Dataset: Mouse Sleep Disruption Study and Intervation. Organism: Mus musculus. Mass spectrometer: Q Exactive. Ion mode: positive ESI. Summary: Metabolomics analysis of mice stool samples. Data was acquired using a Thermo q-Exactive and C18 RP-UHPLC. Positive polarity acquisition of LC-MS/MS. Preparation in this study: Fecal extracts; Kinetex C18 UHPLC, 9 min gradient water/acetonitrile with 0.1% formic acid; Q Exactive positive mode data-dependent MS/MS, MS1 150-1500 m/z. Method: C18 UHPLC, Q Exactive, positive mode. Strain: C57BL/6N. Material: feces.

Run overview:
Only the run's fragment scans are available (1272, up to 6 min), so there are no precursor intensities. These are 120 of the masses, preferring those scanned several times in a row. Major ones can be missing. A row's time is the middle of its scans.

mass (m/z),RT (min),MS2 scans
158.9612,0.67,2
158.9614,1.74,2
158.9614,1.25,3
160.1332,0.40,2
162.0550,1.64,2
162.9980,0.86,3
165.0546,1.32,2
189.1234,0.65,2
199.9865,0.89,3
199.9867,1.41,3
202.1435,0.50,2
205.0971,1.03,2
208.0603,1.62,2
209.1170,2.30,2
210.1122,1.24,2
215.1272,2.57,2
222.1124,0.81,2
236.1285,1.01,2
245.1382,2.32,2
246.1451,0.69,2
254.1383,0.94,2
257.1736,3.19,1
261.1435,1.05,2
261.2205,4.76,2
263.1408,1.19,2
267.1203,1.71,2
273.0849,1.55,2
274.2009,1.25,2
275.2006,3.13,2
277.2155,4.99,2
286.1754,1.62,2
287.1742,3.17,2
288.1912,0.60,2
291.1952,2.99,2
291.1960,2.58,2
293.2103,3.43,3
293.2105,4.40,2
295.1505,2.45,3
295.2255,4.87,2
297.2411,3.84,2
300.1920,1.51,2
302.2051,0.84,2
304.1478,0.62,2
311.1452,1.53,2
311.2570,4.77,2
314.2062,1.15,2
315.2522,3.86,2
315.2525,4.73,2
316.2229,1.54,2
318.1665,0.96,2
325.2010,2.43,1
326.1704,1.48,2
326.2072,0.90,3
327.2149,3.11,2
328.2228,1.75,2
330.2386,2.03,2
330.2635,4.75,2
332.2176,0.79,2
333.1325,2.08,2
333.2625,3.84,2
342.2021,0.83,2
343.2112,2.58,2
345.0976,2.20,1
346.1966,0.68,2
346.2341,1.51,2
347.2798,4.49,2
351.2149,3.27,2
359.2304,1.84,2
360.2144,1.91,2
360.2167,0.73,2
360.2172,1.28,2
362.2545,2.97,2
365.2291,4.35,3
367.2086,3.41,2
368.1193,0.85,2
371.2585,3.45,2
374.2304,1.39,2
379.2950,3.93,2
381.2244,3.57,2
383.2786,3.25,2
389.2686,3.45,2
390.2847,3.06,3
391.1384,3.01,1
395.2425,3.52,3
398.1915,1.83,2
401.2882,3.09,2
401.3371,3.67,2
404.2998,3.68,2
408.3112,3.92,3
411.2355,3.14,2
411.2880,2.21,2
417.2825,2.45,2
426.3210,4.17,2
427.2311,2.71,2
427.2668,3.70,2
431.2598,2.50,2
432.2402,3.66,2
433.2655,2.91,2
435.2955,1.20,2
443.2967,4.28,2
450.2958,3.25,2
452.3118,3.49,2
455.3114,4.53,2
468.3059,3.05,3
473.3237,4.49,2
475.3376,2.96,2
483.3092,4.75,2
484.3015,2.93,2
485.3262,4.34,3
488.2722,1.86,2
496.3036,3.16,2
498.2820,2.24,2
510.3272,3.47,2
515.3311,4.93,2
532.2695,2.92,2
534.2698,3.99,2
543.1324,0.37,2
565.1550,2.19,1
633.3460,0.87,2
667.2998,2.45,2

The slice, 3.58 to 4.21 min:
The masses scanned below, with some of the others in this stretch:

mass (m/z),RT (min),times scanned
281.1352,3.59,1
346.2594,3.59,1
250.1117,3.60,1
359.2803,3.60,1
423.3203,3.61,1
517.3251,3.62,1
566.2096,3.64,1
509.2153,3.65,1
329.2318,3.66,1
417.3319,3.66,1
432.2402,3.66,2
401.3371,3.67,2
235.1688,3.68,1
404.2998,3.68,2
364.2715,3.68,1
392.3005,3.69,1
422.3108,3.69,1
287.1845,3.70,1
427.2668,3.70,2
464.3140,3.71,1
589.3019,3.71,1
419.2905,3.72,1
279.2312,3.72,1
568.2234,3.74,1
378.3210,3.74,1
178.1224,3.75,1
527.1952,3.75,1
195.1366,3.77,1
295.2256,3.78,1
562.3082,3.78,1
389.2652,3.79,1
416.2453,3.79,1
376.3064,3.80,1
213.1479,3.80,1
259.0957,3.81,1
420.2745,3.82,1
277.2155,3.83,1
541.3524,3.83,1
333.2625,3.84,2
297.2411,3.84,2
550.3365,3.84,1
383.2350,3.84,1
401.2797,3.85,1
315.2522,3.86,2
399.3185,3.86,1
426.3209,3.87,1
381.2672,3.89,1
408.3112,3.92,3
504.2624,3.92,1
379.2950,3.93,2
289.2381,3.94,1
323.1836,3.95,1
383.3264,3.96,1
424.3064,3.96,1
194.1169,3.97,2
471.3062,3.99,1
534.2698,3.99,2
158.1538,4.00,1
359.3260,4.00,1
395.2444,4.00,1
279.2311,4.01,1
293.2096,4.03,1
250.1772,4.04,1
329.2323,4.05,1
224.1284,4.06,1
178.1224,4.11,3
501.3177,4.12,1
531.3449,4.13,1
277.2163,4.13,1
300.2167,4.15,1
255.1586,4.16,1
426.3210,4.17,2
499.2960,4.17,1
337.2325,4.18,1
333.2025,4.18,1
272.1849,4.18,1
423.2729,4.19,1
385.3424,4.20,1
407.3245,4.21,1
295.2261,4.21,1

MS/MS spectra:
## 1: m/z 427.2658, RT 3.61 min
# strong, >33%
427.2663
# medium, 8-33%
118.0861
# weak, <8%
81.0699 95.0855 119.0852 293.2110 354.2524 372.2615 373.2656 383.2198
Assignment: Tentative composition C21H40NaO7+. This ion alone may not settle the call.

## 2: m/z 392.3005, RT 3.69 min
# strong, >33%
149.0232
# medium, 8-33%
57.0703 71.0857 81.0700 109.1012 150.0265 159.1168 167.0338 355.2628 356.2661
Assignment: Tentative composition C20H42NO6+. This ion alone may not settle the call.

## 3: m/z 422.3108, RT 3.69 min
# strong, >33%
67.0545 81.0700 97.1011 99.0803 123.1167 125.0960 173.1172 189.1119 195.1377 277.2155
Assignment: Probably MG 18:1;O3, C21H40O7, as [M+NH4]+.
Annotated peaks: 67.0545 C5H7+ | 81.0700 C6H9+ | 97.1011 C7H13+ | 99.0803 C6H11O+ | 123.1167 C9H15+ | 125.0960 C8H13O+ | 173.1172 C9H17O3+ | 189.1119 C9H17O4+ | 195.1377 C12H19O2+ | 277.2155 C18H29O2+

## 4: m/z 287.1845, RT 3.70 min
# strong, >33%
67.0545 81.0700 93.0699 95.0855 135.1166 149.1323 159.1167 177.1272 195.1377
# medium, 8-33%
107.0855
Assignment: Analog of Dodecanedioic acid (O=C(O)CCCCCCCCCCC(=O)O); mass difference +56.0262, +C3H4O. Likely C15H26O5, observed as [M+H]+. Treat the relationship as a lead only.
Annotated peaks: 67.0545 C5H7+ | 81.0700 C6H9+ | 93.0699 C7H9+ loss of C8H18O5 | 95.0855 C7H11+ loss of C8H16O5 | 107.0855 C8H11+ loss of C7H16O5 | 135.1166 C10H15+ loss of C5H12O5 | 149.1323 C11H17+ loss of C4H10O5 | 159.1167 C12H15+ | 177.1272 C12H17O+ | 195.1377 C12H19O2+ loss of C3H8O3

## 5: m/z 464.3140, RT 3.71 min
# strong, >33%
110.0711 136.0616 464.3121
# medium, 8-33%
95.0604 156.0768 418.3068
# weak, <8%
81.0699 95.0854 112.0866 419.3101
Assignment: The ion is C25H42N3O5+. Class: Carboxylic acids and derivatives.
Annotated peaks: 81.0699 C6H9+ | 95.0604 C5H7N2+ | 95.0854 C7H11+ | 110.0711 C5H8N3+ | 112.0866 C5H10N3+ | 156.0768 C6H10N3O2+ | 418.3068 C24H40N3O3+ loss of CH2O2 | 464.3121 precursor

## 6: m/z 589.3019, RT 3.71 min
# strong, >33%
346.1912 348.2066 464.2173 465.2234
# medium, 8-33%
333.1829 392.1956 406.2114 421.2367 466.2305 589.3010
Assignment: Ion C33H41N4O6+, likely [M+H]+ of C33H40N4O6; structure open. Class: Tetrapyrroles and derivatives.
Candidates for C33H40N4O6 [M+H]+, with the chance of each: CC=C1C(=CC2=NC(=Cc3[nH]c(CC4NC(=O)C(CC)=C4C)c(C)c3CCC(=O)O)C(CCC(=O)O)=C2C)NC(=O)C1C (in silico), p=0.10 | something else, p=0.90
Annotated peaks: 346.1912 C22H24N3O+ | 348.2066 C22H26N3O+ | 392.1956 C23H26N3O3+ loss of C10H15NO3 | 406.2114 C24H28N3O3+ loss of C9H13NO3 | 464.2173 C26H30N3O5+ loss of C7H11NO | 465.2234 C26H31N3O5+• | 466.2305 C26H32N3O5+ loss of C7H9NO | 589.3010 precursor

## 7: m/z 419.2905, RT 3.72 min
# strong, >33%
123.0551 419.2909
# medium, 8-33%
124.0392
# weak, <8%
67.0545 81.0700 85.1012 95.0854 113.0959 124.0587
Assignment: Tentative composition C27H40NaO2+. This ion alone may not settle the call. Much of the strong signal is not assigned to this ion.

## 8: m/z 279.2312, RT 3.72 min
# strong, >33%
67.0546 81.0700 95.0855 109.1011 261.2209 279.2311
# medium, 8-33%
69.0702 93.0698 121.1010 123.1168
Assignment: The ion is C18H31O2+. Class: Fatty Acyls.
Annotated peaks: 67.0546 C5H7+ | 69.0702 C5H9+ | 81.0700 C6H9+ loss of C12H22O2 | 93.0698 C7H9+ loss of C11H22O2 | 95.0855 C7H11+ loss of C11H20O2 | 109.1011 C8H13+ loss of C10H18O2 | 123.1168 C9H15+ loss of C9H16O2 | 261.2209 C18H29O+ loss of H2O | 279.2311 precursor

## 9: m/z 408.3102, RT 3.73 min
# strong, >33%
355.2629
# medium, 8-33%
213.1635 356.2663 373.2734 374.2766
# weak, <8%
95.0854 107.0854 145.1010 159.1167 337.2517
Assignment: Tentatively 7alpha-hydroxy-3-oxo-5beta-cholan-24-oate, CC(CCC(=O)O)C1CCC2C3C(O)CC4CC(=O)CCC4(C)C3CCC12C or a related isomer (C24H38O4, [M+NH4]+). Class: Steroids and steroid derivatives.
Annotated peaks: 95.0854 C7H11+ | 107.0854 C8H11+ | 145.1010 C11H13+ | 159.1167 C12H15+ | 213.1635 C16H21+ | 337.2517 C24H33O+ | 355.2629 C24H35O2+ loss of 2 H2O + NH3 | 373.2734 C24H37O3+ loss of H2O + NH3

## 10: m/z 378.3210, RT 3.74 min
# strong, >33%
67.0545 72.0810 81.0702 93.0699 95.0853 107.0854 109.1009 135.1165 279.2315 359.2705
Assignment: Tentative composition C20H44NO5+. This scan alone may not settle the call.
Annotated peaks: 67.0545 C5H7+ | 81.0702 C6H9+ | 93.0699 C7H9+ | 95.0853 C7H11+ | 107.0854 C8H11+ | 109.1009 C8H13+ | 135.1165 C10H15+ | 279.2315 C18H31O2+

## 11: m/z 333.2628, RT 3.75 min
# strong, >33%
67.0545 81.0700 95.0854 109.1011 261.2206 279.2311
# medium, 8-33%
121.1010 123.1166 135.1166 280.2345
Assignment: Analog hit: 13,14-dihydro Prostaglandin F1-alpha | CCCCCC(O)CCC1C(O)CC(O)C1CCCCCCC(=O)O | [M+H]+ | delta -26.0157 | -C2H2. Formula C18H36O5, [M+H]+. Probably C2H2 fewer; the site is not known. Treat the relationship as a lead only.
Annotated peaks: 67.0545 C5H7+ | 81.0700 C6H9+ | 95.0854 C7H11+ | 109.1011 C8H13+ | 123.1166 C9H15+ | 135.1166 C10H15+ | 261.2206 C18H29O+ | 279.2311 C18H31O2+ loss of 3 H2O

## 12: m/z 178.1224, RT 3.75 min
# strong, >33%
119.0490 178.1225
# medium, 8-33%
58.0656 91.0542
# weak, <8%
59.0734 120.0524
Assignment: The ion is C11H16NO+. Class: Benzene and substituted derivatives.
Candidates for C11H16NO [M]+, with the chance of each: (3-formylphenyl)methyl-trimethylazanium, C[N+](C)(C)Cc1cccc(C=O)c1, p=0.34 | (2-formylphenyl)methyl-trimethylazanium, C[N+](C)(C)Cc1ccccc1C=O, p=0.27 | trimethyl(phenacyl)azanium, C[N+](C)(C)CC(=O)c1ccccc1, p=0.16 | (4-formylphenyl)methyl-trimethylazanium, C[N+](C)(C)Cc1ccc(C=O)cc1, p=0.04 | something else, p=0.19
Annotated peaks: 58.0656 C3H8N+ loss of C8H8O | 91.0542 C7H7+ loss of C4H9NO | 119.0490 C8H7O+ loss of C3H9N | 178.1225 precursor

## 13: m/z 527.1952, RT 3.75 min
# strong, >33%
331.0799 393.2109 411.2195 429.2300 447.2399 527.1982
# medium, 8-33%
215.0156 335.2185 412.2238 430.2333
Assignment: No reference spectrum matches. Ranked ion formulas (unconfirmed): C26H31N4O6S+, score 0.16. Mass differences fit SO3 to 447.2399.

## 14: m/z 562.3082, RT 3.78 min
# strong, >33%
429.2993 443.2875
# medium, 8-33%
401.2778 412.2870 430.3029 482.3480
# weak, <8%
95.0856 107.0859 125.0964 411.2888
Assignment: The ion is C27H48NO9S+. Class: Steroids and steroid derivatives.
Annotated peaks: 95.0856 C7H11+ | 107.0859 C8H11+ | 125.0964 C8H13O+ | 412.2870 C23H42NO3S+ loss of C4H6O6 | 443.2875 C23H41NO7+• | 482.3480 C27H48NO6+ loss of SO3

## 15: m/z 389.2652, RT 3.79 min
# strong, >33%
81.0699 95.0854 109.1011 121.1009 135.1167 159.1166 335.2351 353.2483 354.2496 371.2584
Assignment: The ion is C24H37O4+. Class: Steroids and steroid derivatives.
Annotated peaks: 81.0699 C6H9+ | 95.0854 C7H11+ | 109.1011 C8H13+ | 135.1167 C10H15+ | 159.1166 C12H15+ | 335.2351 C24H31O+ loss of 3 H2O | 353.2483 C24H33O2+ loss of 2 H2O | 371.2584 C24H35O3+ loss of H2O

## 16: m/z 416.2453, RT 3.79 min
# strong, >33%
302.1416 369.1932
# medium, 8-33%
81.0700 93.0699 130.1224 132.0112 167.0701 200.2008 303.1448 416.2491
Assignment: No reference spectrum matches. Formula: undetermined. Fragments with one fitting formula: 93.0699 C7H9+, 81.0700 C6H9+.

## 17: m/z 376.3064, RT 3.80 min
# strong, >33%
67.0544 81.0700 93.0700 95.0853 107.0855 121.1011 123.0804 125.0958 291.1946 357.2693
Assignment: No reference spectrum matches. Formula: undetermined. Fragments with one fitting formula: 107.0855 C8H11+, 95.0853 C7H11+, 93.0700 C7H9+, 81.0700 C6H9+, 67.0544 C5H7+.

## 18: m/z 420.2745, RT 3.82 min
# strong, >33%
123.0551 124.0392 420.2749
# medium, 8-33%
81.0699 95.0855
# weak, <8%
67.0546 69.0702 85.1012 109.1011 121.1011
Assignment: The ion is C24H38NO5+. Class: Steroids and steroid derivatives. This scan alone may not settle the call.
Annotated peaks: 67.0546 C5H7+ | 69.0702 C5H9+ | 81.0699 C6H9+ | 85.1012 C6H13+ | 95.0855 C7H11+ | 109.1011 C8H13+ | 420.2749 precursor

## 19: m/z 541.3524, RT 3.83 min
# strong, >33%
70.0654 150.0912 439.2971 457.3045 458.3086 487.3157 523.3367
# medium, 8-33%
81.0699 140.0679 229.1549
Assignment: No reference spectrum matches. Formula: undetermined. Fragments with one fitting formula: 81.0699 C6H9+, 70.0654 C4H8N+.

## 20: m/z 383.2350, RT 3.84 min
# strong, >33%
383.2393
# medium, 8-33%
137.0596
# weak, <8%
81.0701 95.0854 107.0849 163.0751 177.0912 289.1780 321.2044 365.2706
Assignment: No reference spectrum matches. Formula: undetermined. Fragments with one fitting formula: 107.0849 C8H11+, 95.0854 C7H11+, 81.0701 C6H9+.

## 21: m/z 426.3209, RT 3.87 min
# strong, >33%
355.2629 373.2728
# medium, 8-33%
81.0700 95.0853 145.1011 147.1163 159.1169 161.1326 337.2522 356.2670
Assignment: Level 3: C24H40O5 | [M+NH4]+ | cholic acid or isomer | CC(CCC(=O)O)C1CCC2C3C(O)CC4CC(O)CCC4(C)C3CC(O)C12C. (Lipids and lipid-like molecules > Steroids and steroid derivatives).
Annotated peaks: 81.0700 C6H9+ | 95.0853 C7H11+ | 145.1011 C11H13+ | 147.1163 C11H15+ | 159.1169 C12H15+ | 161.1326 C12H17+ | 337.2522 C24H33O+ | 355.2629 C24H35O2+ | 373.2728 C24H37O3+ loss of 2 H2O + NH3

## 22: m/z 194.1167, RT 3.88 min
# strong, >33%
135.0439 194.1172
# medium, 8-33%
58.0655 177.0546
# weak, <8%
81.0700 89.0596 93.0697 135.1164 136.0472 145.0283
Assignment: The ion is C11H16NO2+.
Candidates for C11H16NO2 [M]+, with the chance of each: (4-carboxyphenyl)methyl-trimethylazanium, C[N+](C)(C)Cc1ccc(C(=O)O)cc1, p=0.15 | something else, p=0.85
Annotated peaks: 58.0655 C3H8N+ loss of C8H8O2 | 81.0700 C6H9+ loss of C5H7NO2 | 93.0697 C7H9+ loss of C4H7NO2 | 135.0439 C8H7O2+ loss of C3H9N | 135.1164 C10H15+ loss of CHNO2 | 194.1172 precursor

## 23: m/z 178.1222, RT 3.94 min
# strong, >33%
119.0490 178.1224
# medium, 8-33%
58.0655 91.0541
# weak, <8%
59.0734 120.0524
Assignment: The ion is C11H16NO+. Class: Benzene and substituted derivatives.
Candidates for C11H16NO [M]+, with the chance of each: (3-formylphenyl)methyl-trimethylazanium, C[N+](C)(C)Cc1cccc(C=O)c1, p=0.34 | (2-formylphenyl)methyl-trimethylazanium, C[N+](C)(C)Cc1ccccc1C=O, p=0.27 | trimethyl(phenacyl)azanium, C[N+](C)(C)CC(=O)c1ccccc1, p=0.16 | (4-formylphenyl)methyl-trimethylazanium, C[N+](C)(C)Cc1ccc(C=O)cc1, p=0.04 | something else, p=0.19
Annotated peaks: 58.0655 C3H8N+ loss of C8H8O | 91.0541 C7H7+ loss of C4H9NO | 119.0490 C8H7O+ loss of C3H9N | 178.1224 precursor

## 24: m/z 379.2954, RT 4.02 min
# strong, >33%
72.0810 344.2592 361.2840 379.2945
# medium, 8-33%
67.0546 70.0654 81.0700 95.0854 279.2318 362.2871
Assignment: Tentative composition C22H39N2O3+.
Annotated peaks: 67.0546 C5H7+ | 70.0654 C4H8N+ | 72.0810 C4H10N+ | 81.0700 C6H9+ | 95.0854 C7H11+ | 279.2318 C18H31O2+ loss of C4H8N2O | 344.2592 C22H34NO2+ loss of H2O + NH3 | 361.2840 C22H37N2O2+ loss of H2O | 379.2945 precursor

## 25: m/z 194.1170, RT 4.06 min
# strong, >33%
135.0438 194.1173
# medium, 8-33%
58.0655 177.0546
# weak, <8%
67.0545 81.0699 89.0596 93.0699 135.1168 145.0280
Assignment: The ion is C11H16NO2+.
Candidates for C11H16NO2 [M]+, with the chance of each: (4-carboxyphenyl)methyl-trimethylazanium, C[N+](C)(C)Cc1ccc(C(=O)O)cc1, p=0.15 | something else, p=0.85
Annotated peaks: 58.0655 C3H8N+ loss of C8H8O2 | 67.0545 C5H7+ loss of C6H9NO2 | 81.0699 C6H9+ loss of C5H7NO2 | 93.0699 C7H9+ loss of C4H7NO2 | 135.0438 C8H7O2+ loss of C3H9N | 135.1168 C10H15+ loss of CHNO2 | 194.1173 precursor

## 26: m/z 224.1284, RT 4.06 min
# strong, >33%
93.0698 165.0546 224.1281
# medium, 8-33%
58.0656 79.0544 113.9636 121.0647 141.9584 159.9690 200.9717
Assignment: The ion is C12H18NO3+.
Annotated peaks: 58.0656 C3H8N+ loss of C9H10O3 | 79.0544 C6H7+ loss of C6H11NO3 | 93.0698 C7H9+ loss of C5H9NO3 | 121.0647 C8H9O+ loss of C4H9NO2 | 165.0546 C9H9O3+ loss of C3H9N | 224.1281 precursor

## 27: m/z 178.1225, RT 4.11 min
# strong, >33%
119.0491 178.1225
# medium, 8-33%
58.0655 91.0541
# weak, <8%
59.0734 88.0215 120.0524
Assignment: The ion is C11H16NO+. Class: Benzene and substituted derivatives.
Candidates for C11H16NO [M]+, with the chance of each: (3-formylphenyl)methyl-trimethylazanium, C[N+](C)(C)Cc1cccc(C=O)c1, p=0.34 | (2-formylphenyl)methyl-trimethylazanium, C[N+](C)(C)Cc1ccccc1C=O, p=0.27 | trimethyl(phenacyl)azanium, C[N+](C)(C)CC(=O)c1ccccc1, p=0.16 | (4-formylphenyl)methyl-trimethylazanium, C[N+](C)(C)Cc1ccc(C=O)cc1, p=0.04 | something else, p=0.19
Annotated peaks: 58.0655 C3H8N+ loss of C8H8O | 91.0541 C7H7+ loss of C4H9NO | 119.0491 C8H7O+ loss of C3H9N | 178.1225 precursor

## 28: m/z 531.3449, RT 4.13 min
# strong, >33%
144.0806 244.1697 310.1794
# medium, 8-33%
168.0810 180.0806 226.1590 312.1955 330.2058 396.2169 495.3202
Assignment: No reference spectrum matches. Formula: undetermined. Fragments with one fitting formula: 144.0806 C10H10N+.

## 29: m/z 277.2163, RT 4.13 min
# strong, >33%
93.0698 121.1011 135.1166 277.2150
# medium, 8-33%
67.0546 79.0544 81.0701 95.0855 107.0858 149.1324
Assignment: The ion is C18H29O2+.
Annotated peaks: 67.0546 C5H7+ | 79.0544 C6H7+ loss of C12H22O2 | 81.0701 C6H9+ loss of C12H20O2 | 93.0698 C7H9+ loss of C11H20O2 | 95.0855 C7H11+ loss of C11H18O2 | 107.0858 C8H11+ loss of C10H18O2 | 135.1166 C10H15+ loss of C8H14O2 | 149.1324 C11H17+ loss of C7H12O2 | 277.2150 precursor

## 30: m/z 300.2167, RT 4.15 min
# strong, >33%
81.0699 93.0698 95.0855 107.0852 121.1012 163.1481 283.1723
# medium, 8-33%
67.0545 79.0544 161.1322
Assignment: Ion C16H30NO4+, likely [M+NH4]+ of C16H26O4; structure open.
Annotated peaks: 67.0545 C5H7+ | 79.0544 C6H7+ | 81.0699 C6H9+ | 93.0698 C7H9+ | 95.0855 C7H11+ | 107.0852 C8H11+ loss of C8H19NO4 | 161.1322 C12H17+ | 163.1481 C12H19+ loss of C4H11NO4

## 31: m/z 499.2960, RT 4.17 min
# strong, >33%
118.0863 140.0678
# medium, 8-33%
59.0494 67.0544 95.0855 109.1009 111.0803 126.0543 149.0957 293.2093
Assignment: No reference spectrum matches. Formula: undetermined. Fragments with one fitting formula: 118.0863 C5H12NO2+, 109.1009 C8H13+, 95.0855 C7H11+, 67.0544 C5H7+, 59.0494 C3H7O+.

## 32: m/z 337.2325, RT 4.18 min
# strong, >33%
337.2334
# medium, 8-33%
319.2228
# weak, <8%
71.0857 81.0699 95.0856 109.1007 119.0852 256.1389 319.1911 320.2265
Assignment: Ion C18H34NaO4+, likely [M+Na]+ of C18H34O4; structure open. This scan alone may not settle the call.
Annotated peaks: 71.0857 C5H11+ | 81.0699 C6H9+ | 95.0856 C7H11+ | 109.1007 C8H13+ | 119.0852 C9H11+ | 319.2228 C18H32NaO3+ loss of H2O | 337.2334 precursor

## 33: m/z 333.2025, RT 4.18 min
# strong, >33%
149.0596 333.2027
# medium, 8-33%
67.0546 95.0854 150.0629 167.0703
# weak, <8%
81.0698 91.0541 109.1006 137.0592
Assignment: Ion C18H30NaO4+, likely [M+Na]+ of C18H30O4; structure open.
Annotated peaks: 67.0546 C5H7+ | 81.0698 C6H9+ | 91.0541 C7H7+ | 95.0854 C7H11+ | 109.1006 C8H13+ | 137.0592 C8H9O2+ loss of C10H21NaO2 | 149.0596 C9H9O2+ | 167.0703 C9H11O3+ loss of C9H19NaO | 333.2027 precursor

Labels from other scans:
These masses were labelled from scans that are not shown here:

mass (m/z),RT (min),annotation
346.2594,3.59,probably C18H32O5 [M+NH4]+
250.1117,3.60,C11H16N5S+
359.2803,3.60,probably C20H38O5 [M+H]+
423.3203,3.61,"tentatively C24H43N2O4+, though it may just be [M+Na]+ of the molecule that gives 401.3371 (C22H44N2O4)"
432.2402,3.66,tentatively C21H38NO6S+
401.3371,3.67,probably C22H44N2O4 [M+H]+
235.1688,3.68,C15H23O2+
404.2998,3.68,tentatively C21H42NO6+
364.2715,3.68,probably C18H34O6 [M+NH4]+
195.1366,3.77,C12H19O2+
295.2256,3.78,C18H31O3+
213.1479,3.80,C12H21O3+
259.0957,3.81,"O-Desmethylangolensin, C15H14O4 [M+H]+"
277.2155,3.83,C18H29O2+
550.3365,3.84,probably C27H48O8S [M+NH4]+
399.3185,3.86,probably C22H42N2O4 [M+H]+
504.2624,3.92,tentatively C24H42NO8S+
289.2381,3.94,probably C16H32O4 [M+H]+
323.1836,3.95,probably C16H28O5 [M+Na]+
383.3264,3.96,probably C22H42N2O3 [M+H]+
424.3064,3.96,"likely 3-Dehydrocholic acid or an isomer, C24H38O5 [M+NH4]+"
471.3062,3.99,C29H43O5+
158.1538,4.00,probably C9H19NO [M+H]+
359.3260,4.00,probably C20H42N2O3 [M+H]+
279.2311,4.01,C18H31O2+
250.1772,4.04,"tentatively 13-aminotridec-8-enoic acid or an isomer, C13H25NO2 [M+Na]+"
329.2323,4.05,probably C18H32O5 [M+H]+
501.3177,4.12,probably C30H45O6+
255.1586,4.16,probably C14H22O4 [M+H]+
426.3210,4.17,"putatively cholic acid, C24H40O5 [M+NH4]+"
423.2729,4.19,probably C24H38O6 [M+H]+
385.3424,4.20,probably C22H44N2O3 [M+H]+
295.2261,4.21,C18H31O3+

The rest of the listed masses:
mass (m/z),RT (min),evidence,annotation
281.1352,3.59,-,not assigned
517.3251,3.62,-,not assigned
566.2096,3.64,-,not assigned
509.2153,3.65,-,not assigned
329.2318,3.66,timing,probably [M+H]+ of the molecule that gives 346.2594 (C18H32O5)
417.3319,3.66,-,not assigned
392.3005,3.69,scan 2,tentatively C20H42NO6+
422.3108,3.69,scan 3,"likely MG 18:1;O3, C21H40O7 [M+NH4]+"
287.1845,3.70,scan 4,probably C15H26O5 [M+H]+
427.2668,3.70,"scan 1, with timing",probably [M+Na]+ of the molecule that gives 422.3108 (likely MG 18:1;O3)
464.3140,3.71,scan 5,C25H42N3O5+
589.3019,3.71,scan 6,probably C33H40N4O6 [M+H]+
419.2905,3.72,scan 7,tentatively C27H40NaO2+ (the spectrum may be mixed)
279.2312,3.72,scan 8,C18H31O2+
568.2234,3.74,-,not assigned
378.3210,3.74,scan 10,tentatively C20H44NO5+
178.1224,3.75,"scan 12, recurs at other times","C11H16NO+ (perhaps background, or a peak's tail)"
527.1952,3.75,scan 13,not assigned
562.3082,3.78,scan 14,C27H48NO9S+
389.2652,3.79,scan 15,C24H37O4+
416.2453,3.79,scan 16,not assigned
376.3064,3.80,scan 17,not assigned
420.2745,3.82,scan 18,probably C24H38NO5+
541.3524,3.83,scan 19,not assigned
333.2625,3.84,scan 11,probably C18H36O5 [M+H]+
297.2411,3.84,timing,probably [M+H-2H2O]+ of the molecule that gives 333.2625 (C18H36O5)
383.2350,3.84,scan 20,not assigned
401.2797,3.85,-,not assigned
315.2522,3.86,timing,probably [M+H-H2O]+ of the molecule that gives 333.2625 (C18H36O5)
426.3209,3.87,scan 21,"tentatively cholic acid or an isomer, C24H40O5 [M+NH4]+"
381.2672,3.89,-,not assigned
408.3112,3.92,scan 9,"tentatively 7alpha-hydroxy-3-oxo-5beta-cholan-24-oate or an isomer, C24H38O4 [M+NH4]+"
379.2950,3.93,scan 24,tentatively C22H39N2O3+
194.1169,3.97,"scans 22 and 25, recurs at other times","C11H16NO2+ (perhaps background, or a peak's tail)"
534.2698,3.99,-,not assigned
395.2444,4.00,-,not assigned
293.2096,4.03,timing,probably [M+H-2H2O]+ of the molecule that gives 329.2323 (C18H32O5)
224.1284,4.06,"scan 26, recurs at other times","C12H18NO3+ (perhaps background, or a peak's tail)"
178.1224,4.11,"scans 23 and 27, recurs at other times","C11H16NO+ (perhaps background, or a peak's tail)"
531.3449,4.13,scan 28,not assigned
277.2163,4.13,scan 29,C18H29O2+
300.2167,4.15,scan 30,probably C16H26O4 [M+NH4]+
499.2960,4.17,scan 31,not assigned
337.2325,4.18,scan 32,probably C18H34O4 [M+Na]+
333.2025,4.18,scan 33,probably C18H30O4 [M+Na]+
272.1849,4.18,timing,probably [M+NH4]+ of the molecule that gives 255.1586 (C14H22O4)
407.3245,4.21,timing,probably [M+Na]+ of the molecule that gives 385.3424 (C22H44N2O3)

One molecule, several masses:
- At 3.59 min, 2 masses probably come from one molecule, C18H32O5: 346.2594 [M+NH4]+ and 329.2318 [M+H]+.
- At 3.69 min, 2 masses probably come from one molecule, likely MG 18:1;O3 (C21H40O7): 422.3108 [M+NH4]+ and 427.2668 [M+Na]+.
- At 3.84 min, 3 masses probably come from one molecule, C18H36O5: 333.2625 [M+H]+, 315.2522 [M+H-H2O]+ and 297.2411 [M+H-2H2O]+.
- At 4.05 min, 2 masses probably come from one molecule, C18H32O5: 329.2323 [M+H]+ and 293.2096 [M+H-2H2O]+.
- At 4.16 min, 2 masses probably come from one molecule, C14H22O4: 255.1586 [M+H]+ and 272.1849 [M+NH4]+.
- At 4.20 min, 2 masses probably come from one molecule, C22H44N2O3: 385.3424 [M+H]+ and 407.3245 [M+Na]+.